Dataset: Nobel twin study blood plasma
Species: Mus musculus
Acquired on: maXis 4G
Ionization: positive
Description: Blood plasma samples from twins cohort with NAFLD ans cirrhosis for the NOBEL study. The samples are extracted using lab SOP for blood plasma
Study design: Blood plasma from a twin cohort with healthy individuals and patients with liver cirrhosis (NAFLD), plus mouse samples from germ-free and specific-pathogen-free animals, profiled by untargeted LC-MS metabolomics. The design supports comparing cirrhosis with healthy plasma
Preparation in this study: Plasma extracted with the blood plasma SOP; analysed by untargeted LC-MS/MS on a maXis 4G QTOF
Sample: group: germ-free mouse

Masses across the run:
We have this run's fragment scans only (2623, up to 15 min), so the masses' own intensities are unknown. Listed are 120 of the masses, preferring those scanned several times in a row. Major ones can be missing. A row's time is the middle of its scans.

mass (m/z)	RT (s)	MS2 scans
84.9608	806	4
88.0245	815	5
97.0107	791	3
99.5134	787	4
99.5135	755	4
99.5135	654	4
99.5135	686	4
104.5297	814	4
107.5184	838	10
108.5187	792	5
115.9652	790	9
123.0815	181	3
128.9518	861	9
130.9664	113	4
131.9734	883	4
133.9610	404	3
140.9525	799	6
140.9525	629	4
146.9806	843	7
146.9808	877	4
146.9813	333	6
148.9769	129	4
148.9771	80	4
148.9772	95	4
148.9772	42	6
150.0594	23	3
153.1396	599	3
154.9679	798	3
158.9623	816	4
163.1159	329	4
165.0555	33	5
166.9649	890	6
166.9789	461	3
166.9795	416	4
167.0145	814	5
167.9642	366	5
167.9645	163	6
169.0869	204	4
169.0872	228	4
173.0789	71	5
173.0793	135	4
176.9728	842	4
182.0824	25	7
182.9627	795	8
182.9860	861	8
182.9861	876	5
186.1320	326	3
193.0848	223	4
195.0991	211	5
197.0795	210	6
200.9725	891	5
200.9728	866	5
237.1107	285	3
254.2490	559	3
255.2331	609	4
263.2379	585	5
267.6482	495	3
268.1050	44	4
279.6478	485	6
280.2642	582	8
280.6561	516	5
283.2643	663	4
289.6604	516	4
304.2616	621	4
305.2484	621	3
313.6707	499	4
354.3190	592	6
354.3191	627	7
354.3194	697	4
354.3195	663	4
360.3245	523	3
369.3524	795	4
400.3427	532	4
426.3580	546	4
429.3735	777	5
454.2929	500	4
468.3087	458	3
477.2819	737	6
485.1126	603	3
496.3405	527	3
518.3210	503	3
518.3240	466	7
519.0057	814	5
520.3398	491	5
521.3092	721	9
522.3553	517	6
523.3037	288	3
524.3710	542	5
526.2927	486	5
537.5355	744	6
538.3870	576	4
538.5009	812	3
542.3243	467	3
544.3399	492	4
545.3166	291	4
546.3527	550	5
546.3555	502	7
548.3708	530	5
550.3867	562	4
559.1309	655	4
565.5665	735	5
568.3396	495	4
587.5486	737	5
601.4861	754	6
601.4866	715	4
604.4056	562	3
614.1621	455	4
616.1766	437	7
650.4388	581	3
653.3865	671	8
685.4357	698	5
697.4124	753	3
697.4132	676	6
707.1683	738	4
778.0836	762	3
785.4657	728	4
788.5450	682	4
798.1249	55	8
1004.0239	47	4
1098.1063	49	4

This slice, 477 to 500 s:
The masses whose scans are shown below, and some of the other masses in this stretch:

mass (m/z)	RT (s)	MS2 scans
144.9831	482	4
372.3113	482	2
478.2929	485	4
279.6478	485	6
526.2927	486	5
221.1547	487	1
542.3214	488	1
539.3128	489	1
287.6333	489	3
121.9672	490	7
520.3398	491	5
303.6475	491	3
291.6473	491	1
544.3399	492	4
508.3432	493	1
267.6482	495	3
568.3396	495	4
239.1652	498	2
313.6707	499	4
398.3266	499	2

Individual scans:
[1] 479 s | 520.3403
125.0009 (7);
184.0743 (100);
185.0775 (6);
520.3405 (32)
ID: Ion C26H51NO7P+, likely [M+H]+ of C26H50NO7P; structure open.
Peak assignments:
  520.3405 C26H51NO7P+ precursor
  184.0743 C5H15NO4P+

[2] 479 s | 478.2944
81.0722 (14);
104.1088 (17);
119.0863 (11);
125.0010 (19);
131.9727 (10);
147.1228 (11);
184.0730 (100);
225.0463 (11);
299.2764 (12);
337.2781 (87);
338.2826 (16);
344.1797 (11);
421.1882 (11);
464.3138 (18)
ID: Ion formula probably C23H45NO7P+.

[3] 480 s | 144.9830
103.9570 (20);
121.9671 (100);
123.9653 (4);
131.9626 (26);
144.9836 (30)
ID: Ion formula probably C5H2N2NaS+. This spectrum alone may not be enough to confirm it. Some main peaks are unassigned, so the spectrum may be mixed.

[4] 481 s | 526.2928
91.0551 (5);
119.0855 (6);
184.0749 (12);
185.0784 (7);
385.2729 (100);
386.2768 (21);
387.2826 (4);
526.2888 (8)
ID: The ion is C27H45NO7P+.
Peak assignments:
  526.2888 C27H45NO7P+ precursor
  385.2729 C25H37O3+ loss of C2H8NO4P
  184.0749 C12H10NO+
  119.0855 C9H11+
  91.0551 C7H7+

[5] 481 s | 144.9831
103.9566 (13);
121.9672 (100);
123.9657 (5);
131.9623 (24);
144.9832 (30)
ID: Ion formula probably C5H2N2NaS+. This spectrum alone may not be enough to confirm it. Some main peaks are unassigned, so the spectrum may be mixed.

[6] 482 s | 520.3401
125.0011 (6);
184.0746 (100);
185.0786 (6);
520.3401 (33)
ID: Ion C26H51NO7P+, likely [M+H]+ of C26H50NO7P; structure open.
Peak assignments:
  520.3401 C26H51NO7P+ precursor
  184.0746 C12H10NO+

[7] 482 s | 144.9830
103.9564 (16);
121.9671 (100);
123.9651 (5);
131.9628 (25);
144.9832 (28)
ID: Likely inorganic or metal-containing ion. This scan alone may not settle the call.

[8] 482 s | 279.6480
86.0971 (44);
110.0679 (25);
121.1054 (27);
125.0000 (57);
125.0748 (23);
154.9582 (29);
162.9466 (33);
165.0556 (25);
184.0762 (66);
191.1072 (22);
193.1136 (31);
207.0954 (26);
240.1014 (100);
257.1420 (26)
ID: Unknown.

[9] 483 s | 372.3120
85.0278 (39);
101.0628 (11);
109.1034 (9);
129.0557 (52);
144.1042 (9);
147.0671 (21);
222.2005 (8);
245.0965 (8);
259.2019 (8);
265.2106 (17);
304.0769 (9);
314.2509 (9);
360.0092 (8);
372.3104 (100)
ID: The ion is C21H42NO4+. This scan alone may not settle the call.

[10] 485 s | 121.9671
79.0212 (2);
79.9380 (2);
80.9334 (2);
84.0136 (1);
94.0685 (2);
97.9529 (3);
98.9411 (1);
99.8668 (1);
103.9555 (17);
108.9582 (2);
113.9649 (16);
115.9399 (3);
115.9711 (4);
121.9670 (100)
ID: Likely inorganic or metal-containing ion.

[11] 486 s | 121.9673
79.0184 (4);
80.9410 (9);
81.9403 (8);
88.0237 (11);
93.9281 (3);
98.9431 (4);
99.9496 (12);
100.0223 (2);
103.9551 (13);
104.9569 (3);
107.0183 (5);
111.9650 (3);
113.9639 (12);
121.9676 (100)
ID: Likely inorganic or metal-containing ion.

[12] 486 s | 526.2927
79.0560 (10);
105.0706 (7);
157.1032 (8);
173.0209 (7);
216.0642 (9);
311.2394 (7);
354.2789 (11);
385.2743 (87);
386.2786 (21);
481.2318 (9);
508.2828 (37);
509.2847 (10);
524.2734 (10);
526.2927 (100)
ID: Level 3: LPE 22:6 | C27H44NO7P | [M+H]+.
Peak assignments:
  526.2927 C27H45NO7P+ precursor
  508.2828 C27H43NO6P+ loss of H2O
  385.2743 C25H37O3+ loss of C2H8NO4P
  354.2789 C24H36NO+ loss of C3H9O6P
  216.0642 C5H15NO6P+
  173.0209 C3H10O6P+
  105.0706 C8H9+

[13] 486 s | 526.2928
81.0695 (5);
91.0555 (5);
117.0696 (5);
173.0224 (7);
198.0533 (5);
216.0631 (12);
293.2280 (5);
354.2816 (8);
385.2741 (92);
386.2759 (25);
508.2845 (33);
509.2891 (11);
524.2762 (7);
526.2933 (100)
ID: Fragments are those of a lysophosphatidylethanolamine. Mass fits LPE 22:6, C27H44NO7P, as [M+H]+.
Peak assignments:
  526.2933 C27H45NO7P+ precursor
  508.2845 C27H43NO6P+ loss of H2O
  385.2741 C25H37O3+ loss of C2H8NO4P
  216.0631 C5H15NO6P+
  198.0533 C5H13NO5P+
  117.0696 C9H9+
  81.0695 C6H9+

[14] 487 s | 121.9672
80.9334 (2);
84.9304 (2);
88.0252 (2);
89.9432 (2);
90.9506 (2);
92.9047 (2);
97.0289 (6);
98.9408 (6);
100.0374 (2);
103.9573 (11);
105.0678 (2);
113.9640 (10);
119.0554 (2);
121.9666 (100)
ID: Likely inorganic or metal-containing ion.

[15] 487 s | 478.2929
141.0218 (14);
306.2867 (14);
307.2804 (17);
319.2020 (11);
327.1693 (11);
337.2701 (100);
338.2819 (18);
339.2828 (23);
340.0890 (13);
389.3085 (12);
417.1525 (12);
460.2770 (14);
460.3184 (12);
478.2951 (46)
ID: The ion is C23H45NO7P+.

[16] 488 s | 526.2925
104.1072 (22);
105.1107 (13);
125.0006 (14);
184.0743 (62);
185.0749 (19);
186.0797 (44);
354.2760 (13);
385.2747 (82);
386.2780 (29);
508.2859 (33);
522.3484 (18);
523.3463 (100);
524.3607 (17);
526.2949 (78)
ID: Ion formula probably C27H45NO7P+.

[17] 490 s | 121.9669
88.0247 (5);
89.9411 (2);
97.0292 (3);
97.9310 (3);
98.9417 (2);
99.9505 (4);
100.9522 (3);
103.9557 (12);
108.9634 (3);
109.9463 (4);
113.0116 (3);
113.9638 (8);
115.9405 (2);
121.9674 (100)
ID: Likely inorganic or metal-containing ion.

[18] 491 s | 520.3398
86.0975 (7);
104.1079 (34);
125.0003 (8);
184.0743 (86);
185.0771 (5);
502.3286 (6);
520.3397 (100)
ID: [M+H]+ of LPC 18:2, C26H50NO7P (rule-based lipid annotation). Double-bond position and branching are not determined.
Peak assignments:
  520.3397 C26H51NO7P+ precursor
  502.3286 C26H49NO6P+ loss of H2O
  184.0743 C5H15NO4P+
  125.0003 C2H6O4P+
  104.1079 C5H14NO+

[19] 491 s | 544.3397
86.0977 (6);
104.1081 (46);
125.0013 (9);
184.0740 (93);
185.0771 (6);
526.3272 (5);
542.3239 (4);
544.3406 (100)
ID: The ion is C26H52NNaO7P+. Class: Glycerophospholipids. This scan alone may not settle the call.
Peak assignments:
  544.3406 C26H52NNaO7P+ precursor
  526.3272 C26H50NNaO6P+ loss of H2O

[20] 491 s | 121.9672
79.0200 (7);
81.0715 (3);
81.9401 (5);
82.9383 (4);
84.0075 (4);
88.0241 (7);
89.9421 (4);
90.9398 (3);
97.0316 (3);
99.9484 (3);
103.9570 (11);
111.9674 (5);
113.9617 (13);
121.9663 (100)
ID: Likely inorganic or metal-containing ion.

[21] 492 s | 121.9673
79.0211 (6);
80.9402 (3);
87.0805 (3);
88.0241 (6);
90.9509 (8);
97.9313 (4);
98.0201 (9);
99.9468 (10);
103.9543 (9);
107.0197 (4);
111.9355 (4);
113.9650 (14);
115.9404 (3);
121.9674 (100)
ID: Likely inorganic or metal-containing ion.

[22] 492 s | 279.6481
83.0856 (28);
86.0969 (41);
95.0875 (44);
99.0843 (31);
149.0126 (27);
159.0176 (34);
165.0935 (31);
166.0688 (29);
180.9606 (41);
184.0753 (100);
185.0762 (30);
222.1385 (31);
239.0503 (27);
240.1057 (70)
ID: No annotation.

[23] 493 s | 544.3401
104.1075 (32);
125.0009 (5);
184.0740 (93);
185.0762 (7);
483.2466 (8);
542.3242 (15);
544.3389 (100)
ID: [M+H]+ of LPC 20:4, C28H50NO7P (rule-based lipid annotation). Double-bond position and branching are not determined.
Peak assignments:
  544.3389 C28H51NO7P+ precursor
  184.0740 C5H15NO4P+
  104.1075 C5H14NO+

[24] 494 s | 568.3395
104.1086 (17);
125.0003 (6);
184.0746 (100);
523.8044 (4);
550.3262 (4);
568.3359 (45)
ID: The ion is C30H51NO7P+. This scan alone may not settle the call.

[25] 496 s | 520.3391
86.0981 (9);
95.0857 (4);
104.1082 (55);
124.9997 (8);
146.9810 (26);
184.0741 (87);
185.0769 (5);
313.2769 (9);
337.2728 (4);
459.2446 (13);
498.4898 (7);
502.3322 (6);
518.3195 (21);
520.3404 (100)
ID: The ion is C26H51NO7P+. This scan alone may not settle the call.

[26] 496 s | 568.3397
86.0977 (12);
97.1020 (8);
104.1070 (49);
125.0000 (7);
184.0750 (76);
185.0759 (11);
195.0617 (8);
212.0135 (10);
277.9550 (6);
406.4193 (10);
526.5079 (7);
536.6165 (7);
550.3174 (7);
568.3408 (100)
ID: Likely the lipid LPC 22:6 (C30H50NO7P, [M+H]+).
Peak assignments:
  568.3408 C30H51NO7P+ precursor
  184.0750 C12H10NO+
  125.0000 C2H6O4P+
  104.1070 C5H14NO+
  97.1020 C7H13+

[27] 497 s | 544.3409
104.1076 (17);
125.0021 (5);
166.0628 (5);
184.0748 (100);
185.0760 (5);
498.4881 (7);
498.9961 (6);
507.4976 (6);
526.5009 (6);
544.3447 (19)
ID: Lipid: LPC 20:4 (C28H50NO7P, [M+H]+).
Peak assignments:
  544.3447 C28H51NO7P+ precursor
  184.0748 C12H10NO+
  166.0628 C5H13NO3P+
  104.1076 C5H14NO+

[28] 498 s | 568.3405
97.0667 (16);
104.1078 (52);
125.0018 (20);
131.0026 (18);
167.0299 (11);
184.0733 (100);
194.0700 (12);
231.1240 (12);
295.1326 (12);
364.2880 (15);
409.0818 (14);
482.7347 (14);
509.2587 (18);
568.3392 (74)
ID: The ion is C28H52NNaO7P+. Another ion of the same compound would help confirm this.
Peak assignments:
  568.3392 C28H52NNaO7P+ precursor
  295.1326 C19H19O3+
  231.1240 C12H18NNaO2+•
  104.1078 C5H14NO+

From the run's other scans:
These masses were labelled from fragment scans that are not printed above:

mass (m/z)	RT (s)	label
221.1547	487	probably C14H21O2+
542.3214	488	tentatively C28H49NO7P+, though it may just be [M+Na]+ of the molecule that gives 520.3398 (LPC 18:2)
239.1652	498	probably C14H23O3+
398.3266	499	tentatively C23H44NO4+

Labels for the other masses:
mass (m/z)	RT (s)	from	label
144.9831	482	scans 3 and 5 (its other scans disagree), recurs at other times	tentatively C5H2N2NaS+ (the spectrum may be mixed) (perhaps background, or a peak's tail)
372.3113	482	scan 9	probably C21H42NO4+
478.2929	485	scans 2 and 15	tentatively C23H45NO7P+
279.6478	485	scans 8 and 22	unknown
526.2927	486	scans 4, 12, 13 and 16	LPE 22:6, C27H44NO7P [M+H]+
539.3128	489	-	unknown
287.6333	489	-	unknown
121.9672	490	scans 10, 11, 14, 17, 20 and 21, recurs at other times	probably an inorganic or metal-containing ion (perhaps background, or a peak's tail)
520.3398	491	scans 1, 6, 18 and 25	LPC 18:2, C26H50NO7P [M+H]+
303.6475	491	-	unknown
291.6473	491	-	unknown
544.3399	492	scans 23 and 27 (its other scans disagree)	LPC 20:4, C28H50NO7P [M+H]+
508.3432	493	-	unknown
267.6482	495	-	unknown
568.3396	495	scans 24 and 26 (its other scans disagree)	likely LPC 22:6, C30H50NO7P [M+H]+
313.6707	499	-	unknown